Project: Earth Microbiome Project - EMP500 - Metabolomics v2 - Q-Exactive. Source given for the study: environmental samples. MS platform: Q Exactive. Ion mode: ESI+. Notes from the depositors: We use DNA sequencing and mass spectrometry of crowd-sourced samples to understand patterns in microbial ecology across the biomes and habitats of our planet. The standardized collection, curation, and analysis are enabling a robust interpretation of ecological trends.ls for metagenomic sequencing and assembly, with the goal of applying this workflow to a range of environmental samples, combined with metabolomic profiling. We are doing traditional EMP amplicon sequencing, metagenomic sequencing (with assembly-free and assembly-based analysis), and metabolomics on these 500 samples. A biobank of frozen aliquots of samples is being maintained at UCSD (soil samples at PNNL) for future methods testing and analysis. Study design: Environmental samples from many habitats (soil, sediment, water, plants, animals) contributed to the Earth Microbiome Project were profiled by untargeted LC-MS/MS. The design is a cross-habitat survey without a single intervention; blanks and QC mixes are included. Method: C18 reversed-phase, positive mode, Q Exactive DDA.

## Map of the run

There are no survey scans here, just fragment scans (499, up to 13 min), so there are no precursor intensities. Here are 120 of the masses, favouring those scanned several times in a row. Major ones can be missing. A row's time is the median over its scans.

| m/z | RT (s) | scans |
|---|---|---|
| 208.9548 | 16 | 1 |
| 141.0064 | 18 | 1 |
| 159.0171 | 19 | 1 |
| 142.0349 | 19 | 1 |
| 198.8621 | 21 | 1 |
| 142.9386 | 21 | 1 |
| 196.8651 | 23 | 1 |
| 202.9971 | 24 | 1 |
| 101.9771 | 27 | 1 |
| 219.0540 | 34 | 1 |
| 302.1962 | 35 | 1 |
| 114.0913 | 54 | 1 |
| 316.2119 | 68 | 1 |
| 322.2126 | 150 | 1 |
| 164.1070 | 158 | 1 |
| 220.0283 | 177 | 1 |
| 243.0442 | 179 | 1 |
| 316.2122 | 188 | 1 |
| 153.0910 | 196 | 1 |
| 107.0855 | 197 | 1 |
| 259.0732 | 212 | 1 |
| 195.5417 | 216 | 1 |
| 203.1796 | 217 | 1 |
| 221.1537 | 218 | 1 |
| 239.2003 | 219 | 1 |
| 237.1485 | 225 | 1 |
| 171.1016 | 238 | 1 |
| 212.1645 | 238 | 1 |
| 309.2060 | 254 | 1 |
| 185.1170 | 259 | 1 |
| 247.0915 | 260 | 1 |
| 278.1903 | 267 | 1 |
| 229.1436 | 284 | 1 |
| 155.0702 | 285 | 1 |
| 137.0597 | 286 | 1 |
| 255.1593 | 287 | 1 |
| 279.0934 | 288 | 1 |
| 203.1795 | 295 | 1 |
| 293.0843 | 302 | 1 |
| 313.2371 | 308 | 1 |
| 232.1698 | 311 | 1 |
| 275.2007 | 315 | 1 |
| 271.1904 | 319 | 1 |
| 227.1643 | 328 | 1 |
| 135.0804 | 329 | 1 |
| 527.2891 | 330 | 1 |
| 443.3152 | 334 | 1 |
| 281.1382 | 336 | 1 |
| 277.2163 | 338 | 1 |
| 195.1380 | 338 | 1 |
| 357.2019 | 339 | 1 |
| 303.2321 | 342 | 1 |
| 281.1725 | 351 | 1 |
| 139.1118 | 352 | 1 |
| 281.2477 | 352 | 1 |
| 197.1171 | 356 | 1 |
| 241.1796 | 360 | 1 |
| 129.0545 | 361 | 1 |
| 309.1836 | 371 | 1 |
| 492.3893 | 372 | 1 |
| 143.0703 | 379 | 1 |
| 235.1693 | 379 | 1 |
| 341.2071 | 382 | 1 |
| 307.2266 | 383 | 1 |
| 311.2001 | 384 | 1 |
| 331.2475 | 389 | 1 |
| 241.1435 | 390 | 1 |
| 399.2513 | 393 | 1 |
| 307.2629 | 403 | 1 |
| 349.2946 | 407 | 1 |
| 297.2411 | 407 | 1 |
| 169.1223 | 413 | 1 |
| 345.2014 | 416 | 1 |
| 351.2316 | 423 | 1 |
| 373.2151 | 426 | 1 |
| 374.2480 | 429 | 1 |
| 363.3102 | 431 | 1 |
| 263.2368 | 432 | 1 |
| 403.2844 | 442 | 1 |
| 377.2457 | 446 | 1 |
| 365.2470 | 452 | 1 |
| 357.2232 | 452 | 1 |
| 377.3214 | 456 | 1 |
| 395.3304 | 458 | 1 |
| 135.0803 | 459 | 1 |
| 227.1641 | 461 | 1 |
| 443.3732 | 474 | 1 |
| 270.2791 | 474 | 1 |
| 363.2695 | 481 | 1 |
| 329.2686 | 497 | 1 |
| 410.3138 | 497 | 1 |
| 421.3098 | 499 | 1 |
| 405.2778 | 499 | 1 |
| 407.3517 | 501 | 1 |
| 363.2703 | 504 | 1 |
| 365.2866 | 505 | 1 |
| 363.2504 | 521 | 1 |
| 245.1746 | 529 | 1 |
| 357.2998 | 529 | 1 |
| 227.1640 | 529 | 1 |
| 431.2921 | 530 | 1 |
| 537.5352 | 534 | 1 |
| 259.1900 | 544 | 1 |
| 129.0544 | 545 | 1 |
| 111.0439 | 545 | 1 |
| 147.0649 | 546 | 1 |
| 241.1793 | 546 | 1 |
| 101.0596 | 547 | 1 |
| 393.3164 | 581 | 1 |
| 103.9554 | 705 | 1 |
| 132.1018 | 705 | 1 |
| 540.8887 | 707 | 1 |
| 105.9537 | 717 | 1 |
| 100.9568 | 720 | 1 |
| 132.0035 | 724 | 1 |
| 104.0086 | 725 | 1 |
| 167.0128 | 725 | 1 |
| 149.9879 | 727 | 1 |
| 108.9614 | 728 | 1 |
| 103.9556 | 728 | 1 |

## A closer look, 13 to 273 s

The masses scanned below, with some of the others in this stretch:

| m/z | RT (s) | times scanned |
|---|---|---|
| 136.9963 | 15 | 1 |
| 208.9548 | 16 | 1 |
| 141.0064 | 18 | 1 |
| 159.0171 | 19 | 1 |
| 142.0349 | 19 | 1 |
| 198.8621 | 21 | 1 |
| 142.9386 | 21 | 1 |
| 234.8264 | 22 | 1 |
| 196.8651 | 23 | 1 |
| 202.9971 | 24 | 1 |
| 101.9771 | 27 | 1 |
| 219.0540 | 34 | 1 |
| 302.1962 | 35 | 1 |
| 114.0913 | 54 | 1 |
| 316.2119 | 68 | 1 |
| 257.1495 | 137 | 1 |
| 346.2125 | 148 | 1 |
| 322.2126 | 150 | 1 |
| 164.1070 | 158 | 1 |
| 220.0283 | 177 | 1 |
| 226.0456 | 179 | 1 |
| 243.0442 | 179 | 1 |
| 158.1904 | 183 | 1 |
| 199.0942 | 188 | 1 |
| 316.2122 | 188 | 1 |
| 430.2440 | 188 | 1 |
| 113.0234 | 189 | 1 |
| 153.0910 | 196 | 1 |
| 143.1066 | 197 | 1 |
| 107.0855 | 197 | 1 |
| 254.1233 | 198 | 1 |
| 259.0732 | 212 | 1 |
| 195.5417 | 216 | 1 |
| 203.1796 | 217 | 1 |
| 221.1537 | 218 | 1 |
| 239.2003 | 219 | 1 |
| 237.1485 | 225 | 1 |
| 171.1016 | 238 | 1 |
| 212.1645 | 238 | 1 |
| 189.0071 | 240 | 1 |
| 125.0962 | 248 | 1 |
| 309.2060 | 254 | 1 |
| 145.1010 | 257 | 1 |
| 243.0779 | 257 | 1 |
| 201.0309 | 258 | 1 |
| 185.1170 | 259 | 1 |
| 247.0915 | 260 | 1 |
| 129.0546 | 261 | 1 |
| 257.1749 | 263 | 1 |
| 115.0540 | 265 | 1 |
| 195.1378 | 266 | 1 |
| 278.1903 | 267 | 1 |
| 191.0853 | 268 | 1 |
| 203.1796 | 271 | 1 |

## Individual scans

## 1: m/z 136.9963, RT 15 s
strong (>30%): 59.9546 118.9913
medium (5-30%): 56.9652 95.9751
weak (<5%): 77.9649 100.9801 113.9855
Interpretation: Reads as inorganic or metal-containing ion.

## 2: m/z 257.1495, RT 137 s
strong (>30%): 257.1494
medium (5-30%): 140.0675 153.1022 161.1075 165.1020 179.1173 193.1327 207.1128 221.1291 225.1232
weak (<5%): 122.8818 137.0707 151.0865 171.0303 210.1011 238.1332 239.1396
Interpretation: C12H21N2O4+; most likely C12H20N2O4 as [M+H]+. No structure assigned.
Fragment ions: 257.1494 = C12H21N2O4+ (precursor) | 239.1396 = C12H19N2O3+ loss of H2O | 225.1232 = C11H17N2O3+ loss of CH4O | 221.1291 = C12H17N2O2+ loss of 2 H2O | 207.1128 = C11H15N2O2+ | 193.1327 = C11H17N2O+ loss of CH2O2 + H2O | 179.1173 = C10H15N2O+ loss of C2H6O3 | 165.1020 = C9H13N2O+ loss of C3H8O3 | 161.1075 = C10H13N2+ | 153.1022 = C8H13N2O+ loss of C4H8O3 | 151.0865 = C8H11N2O+ loss of C4H10O3 | 137.0707 = C7H9N2O+ loss of C5H12O3

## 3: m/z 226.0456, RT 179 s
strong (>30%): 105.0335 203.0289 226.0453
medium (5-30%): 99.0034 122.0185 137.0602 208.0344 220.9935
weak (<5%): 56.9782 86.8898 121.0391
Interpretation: [M+H]+ of C8H7N3O5; best candidate, uncertain: Zoalene, Cc1c(C(N)=O)cc([N+](=O)[O-])cc1[N+](=O)[O-].
Fragment ions: 226.0453 = C8H8N3O5+ (precursor) | 208.0344 = C8H6N3O4+ loss of H2O | 121.0391 = C6H5N2O+ loss of C2H3NO4 | 105.0335 = C7H5O+ loss of CH3N3O4
Ranked candidates for C8H7N3O5 [M+H]+: Zoalene, Cc1c(C(N)=O)cc([N+](=O)[O-])cc1[N+](=O)[O-]: 62% | not listed: 38%

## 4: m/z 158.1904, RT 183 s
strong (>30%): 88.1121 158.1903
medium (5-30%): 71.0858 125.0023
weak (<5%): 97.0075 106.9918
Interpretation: The ion is C10H24N+. Class: Organonitrogen compounds.
Fragment ions: 158.1903 = C10H24N+ (precursor) | 88.1121 = C5H14N+ loss of C5H10 | 71.0858 = C5H11+ loss of C5H13N

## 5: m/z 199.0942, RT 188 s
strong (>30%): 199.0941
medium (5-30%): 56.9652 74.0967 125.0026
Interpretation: The ion is C8H16NaO4+. Another ion of the same compound would help confirm this.

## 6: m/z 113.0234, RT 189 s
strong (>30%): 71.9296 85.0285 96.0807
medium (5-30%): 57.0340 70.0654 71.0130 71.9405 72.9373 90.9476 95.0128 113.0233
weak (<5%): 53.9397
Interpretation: The ion is C5H5O3+.
Fragment ions: 113.0233 = C5H5O3+ (precursor) | 95.0128 = C5H3O2+ loss of H2O | 85.0285 = C4H5O2+ loss of CO | 71.0130 = C3H3O2+ loss of C2H2O | 57.0340 = C3H5O+ loss of C2O2

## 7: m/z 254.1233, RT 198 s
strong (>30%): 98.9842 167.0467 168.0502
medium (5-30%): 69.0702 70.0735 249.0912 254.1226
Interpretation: Tentative composition C10H22O5P+. What was isolated is the M+1 isotope of that ion.

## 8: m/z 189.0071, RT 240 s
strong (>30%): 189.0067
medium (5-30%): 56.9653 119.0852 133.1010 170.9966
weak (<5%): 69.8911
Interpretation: Mass differences fit H2O to 170.9966, C5H8O4 to 56.9653.

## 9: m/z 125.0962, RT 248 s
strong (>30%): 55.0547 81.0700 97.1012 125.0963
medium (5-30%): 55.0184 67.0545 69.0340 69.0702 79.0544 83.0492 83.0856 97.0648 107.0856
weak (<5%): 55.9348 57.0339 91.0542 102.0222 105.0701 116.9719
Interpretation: The ion is C8H13O+.
Fragment ions: 125.0963 = C8H13O+ (precursor) | 107.0856 = C8H11+ loss of H2O | 97.1012 = C7H13+ loss of CO | 97.0648 = C6H9O+ loss of C2H4 | 91.0542 = C7H7+ | 83.0856 = C6H11+ loss of C2H2O | 83.0492 = C5H7O+ loss of C3H6 | 81.0700 = C6H9+ loss of C2H4O | 79.0544 = C6H7+ loss of C2H6O | 69.0702 = C5H9+ loss of C3H4O | 69.0340 = C4H5O+ loss of C4H8 | 67.0545 = C5H7+ loss of C3H6O | 55.0547 = C4H7+ loss of C4H6O | 55.0184 = C3H3O+ loss of C5H10

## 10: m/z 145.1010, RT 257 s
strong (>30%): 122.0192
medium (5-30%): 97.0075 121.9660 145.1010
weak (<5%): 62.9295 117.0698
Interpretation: The ion is C11H13+. This scan alone may not settle the call. Much of the strong signal is not assigned to this ion.

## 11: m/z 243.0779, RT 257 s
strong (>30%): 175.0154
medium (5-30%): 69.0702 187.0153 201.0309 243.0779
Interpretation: C11H16O4P+; most likely C11H15O4P as [M+H]+. No structure assigned. Class: Organic phosphoric acids and derivatives.
Fragment ions: 243.0779 = C11H16O4P+ (precursor) | 201.0309 = C8H10O4P+ loss of C3H6 | 187.0153 = C7H8O4P+ loss of C4H8 | 175.0154 = C6H8O4P+ loss of C5H8 | 69.0702 = C5H9+ loss of C6H7O4P
Ranked candidates for C11H15O4P [M+H]+: CC1(C)COP(=O)(Oc2ccccc2)OC1: 49% | CC1(C)CCOP(=O)(Oc2ccccc2)O1: 8% | CC1CC(C)OP(=O)(Oc2ccccc2)O1: 3% | not listed: 40%

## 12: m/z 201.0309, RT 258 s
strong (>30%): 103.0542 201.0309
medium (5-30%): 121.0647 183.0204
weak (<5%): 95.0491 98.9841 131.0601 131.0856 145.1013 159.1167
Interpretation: Candidate ion formulas, none certain: C8H10O4P+ 0.86; C9H10ClO3+ 0.10. Top candidate: [M+H]+ of C8H9O4P. If C8H10O4P+: fragment formulas: 183.0204 C8H8O3P+, 121.0647 C8H9O+, 103.0542 C8H7+, 98.9841 H4O4P+, 95.0491 C6H7O+. Mass differences fit H2O to 183.0204, HPO3 to 121.0647, H3PO4 to 103.0542.

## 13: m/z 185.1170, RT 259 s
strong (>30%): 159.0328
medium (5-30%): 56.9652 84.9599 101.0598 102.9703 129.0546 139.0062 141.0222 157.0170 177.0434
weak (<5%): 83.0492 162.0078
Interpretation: Tentative composition C10H17O3+. Another ion of the same compound would help confirm this. Much of the strong signal is not assigned to this ion.

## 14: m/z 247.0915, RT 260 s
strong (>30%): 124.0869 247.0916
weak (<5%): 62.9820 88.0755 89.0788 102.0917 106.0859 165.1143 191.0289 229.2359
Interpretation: By mass alone: 124.0869 C6H10N3+, 88.0755 C4H10NO+.

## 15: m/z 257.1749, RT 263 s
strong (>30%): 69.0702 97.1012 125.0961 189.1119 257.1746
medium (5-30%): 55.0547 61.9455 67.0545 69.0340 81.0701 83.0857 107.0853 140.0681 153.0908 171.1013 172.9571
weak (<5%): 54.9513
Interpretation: C14H25O4+; most likely C14H24O4 as [M+H]+. No structure assigned.
Fragment ions: 257.1746 = C14H25O4+ (precursor) | 189.1119 = C9H17O4+ loss of C5H8 | 171.1013 = C9H15O3+ loss of C5H10O | 153.0908 = C9H13O2+ loss of C5H12O2 | 125.0961 = C8H13O+ loss of C6H12O3 | 107.0853 = C8H11+ loss of C6H14O4 | 97.1012 = C7H13+ loss of C7H12O4 | 83.0857 = C6H11+ loss of C8H14O4 | 81.0701 = C6H9+ loss of C8H16O4 | 69.0702 = C5H9+ loss of C9H16O4 | 69.0340 = C4H5O+ loss of C10H20O3 | 67.0545 = C5H7+ loss of C9H18O4 | 55.0547 = C4H7+
Ranked candidates for C14H24O4 [M+H]+: 1,7-dioxacyclohexadecane-8,16-dione, O=C1CCCCCCCC(=O)OCCCCCO1: 30% | 3,3-dimethyl-1,5-dioxacyclotetradecane-6,14-dione, CC1(C)COC(=O)CCCCCCCC(=O)OC1: 24% | not listed: 46%

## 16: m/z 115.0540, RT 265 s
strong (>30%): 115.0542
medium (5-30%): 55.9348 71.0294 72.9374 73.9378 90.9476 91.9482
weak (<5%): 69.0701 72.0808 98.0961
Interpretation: Reads as inorganic or metal-containing ion. This scan alone may not settle the call.

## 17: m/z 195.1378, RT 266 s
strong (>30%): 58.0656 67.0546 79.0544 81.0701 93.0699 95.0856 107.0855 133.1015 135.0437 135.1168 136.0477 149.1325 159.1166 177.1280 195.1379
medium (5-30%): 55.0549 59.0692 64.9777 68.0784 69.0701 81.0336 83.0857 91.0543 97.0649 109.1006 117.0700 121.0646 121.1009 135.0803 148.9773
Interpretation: The ion is C12H19O2+.
Fragment ions: 195.1379 = C12H19O2+ (precursor) | 177.1280 = C12H17O+ loss of H2O | 159.1166 = C12H15+ loss of 2 H2O | 149.1325 = C11H17+ loss of CH2O2 | 135.1168 = C10H15+ loss of C2H4O2 | 135.0803 = C9H11O+ loss of C3H8O | 133.1015 = C10H13+ loss of C2H6O2 | 121.1009 = C9H13+ loss of C3H6O2 | 121.0646 = C8H9O+ loss of C4H10O | 117.0700 = C9H9+ | 109.1006 = C8H13+ loss of C4H6O2 | 107.0855 = C8H11+ loss of C4H8O2 | 97.0649 = C6H9O+ loss of C6H10O | 95.0856 = C7H11+ loss of C5H8O2 | 93.0699 = C7H9+ loss of C5H10O2 | 91.0543 = C7H7+ loss of C5H12O2 | 83.0857 = C6H11+ loss of C6H8O2 | 81.0701 = C6H9+ loss of C6H10O2 | 81.0336 = C5H5O+ loss of C7H14O | 79.0544 = C6H7+ loss of C6H12O2 | 69.0701 = C5H9+ loss of C7H10O2 | 67.0546 = C5H7+ loss of C7H12O2 | 55.0549 = C4H7+ loss of C8H12O2

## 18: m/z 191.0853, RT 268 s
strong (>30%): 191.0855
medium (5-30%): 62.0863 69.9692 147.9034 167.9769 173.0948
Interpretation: Tentative composition C15H11+. May be an in-source fragment.

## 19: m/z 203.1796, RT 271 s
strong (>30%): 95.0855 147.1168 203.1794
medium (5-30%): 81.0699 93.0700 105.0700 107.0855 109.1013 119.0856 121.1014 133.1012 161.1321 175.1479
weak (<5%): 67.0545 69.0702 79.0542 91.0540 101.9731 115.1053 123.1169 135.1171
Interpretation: The ion is C15H23+.
Fragment ions: 203.1794 = C15H23+ (precursor) | 175.1479 = C13H19+ loss of C2H4 | 161.1321 = C12H17+ loss of C3H6 | 147.1168 = C11H15+ loss of C4H8 | 135.1171 = C10H15+ loss of C5H8 | 133.1012 = C10H13+ loss of C5H10 | 123.1169 = C9H15+ loss of C6H8 | 121.1014 = C9H13+ loss of C6H10 | 119.0856 = C9H11+ loss of C6H12 | 109.1013 = C8H13+ loss of C7H10 | 107.0855 = C8H11+ loss of C7H12 | 105.0700 = C8H9+ loss of C7H14 | 95.0855 = C7H11+ loss of C8H12 | 93.0700 = C7H9+ loss of C8H14 | 91.0540 = C7H7+ loss of C8H16 | 81.0699 = C6H9+ loss of C9H14 | 79.0542 = C6H7+ loss of C9H16 | 69.0702 = C5H9+ loss of C10H14 | 67.0545 = C5H7+ loss of C10H16

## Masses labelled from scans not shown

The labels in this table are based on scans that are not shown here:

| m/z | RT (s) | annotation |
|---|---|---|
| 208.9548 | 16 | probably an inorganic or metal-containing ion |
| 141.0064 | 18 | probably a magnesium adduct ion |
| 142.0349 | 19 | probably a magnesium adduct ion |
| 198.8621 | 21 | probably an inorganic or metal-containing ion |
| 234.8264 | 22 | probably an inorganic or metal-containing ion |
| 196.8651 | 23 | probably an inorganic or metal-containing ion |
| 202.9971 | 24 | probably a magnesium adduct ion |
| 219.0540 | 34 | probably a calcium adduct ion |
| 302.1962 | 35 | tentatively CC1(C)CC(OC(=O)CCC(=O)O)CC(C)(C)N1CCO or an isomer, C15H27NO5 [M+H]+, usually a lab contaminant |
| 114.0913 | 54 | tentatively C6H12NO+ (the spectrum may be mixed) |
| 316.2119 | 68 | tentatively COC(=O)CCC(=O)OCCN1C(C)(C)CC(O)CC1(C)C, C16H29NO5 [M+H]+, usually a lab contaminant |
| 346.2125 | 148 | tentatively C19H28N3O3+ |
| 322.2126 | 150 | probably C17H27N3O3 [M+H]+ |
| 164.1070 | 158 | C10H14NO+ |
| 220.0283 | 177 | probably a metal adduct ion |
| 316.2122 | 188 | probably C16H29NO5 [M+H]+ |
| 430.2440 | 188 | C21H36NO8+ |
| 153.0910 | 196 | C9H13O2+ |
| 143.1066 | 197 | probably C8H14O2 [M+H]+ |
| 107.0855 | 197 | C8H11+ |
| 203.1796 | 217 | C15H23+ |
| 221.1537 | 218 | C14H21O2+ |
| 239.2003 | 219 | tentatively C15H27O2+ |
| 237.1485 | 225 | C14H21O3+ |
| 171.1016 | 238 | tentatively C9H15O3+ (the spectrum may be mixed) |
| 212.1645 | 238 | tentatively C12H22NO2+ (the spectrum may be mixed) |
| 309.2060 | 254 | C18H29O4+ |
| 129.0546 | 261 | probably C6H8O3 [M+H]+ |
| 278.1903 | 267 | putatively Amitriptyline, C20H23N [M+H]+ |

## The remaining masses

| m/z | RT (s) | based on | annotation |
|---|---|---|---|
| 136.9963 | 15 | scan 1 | probably an inorganic or metal-containing ion |
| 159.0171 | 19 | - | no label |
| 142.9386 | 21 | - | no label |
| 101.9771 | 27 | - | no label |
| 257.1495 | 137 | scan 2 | probably C12H20N2O4 [M+H]+ |
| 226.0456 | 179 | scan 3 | tentatively Zoalene, C8H7N3O5 [M+H]+ |
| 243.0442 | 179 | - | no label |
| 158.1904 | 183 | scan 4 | C10H24N+ |
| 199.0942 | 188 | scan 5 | probably C8H16NaO4+ |
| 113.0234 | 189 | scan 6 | C5H5O3+ |
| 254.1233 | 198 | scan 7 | perhaps an isotope peak of C10H22O5P+ |
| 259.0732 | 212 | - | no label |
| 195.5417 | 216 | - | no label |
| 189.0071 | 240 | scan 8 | no label |
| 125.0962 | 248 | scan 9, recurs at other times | C8H13O+ (perhaps background, or a peak's tail) |
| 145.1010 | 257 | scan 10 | probably C11H13+ (the spectrum may be mixed) |
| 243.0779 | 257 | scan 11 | probably C11H15O4P [M+H]+ |
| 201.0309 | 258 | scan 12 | no label |
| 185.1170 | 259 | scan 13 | tentatively C10H17O3+ (the spectrum may be mixed) |
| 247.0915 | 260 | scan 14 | no label |
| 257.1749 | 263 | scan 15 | probably C14H24O4 [M+H]+ |
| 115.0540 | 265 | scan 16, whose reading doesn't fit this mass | no label |
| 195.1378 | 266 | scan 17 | C12H19O2+ |
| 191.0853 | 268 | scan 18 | tentatively C15H11+ |
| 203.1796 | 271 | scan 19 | C15H23+ |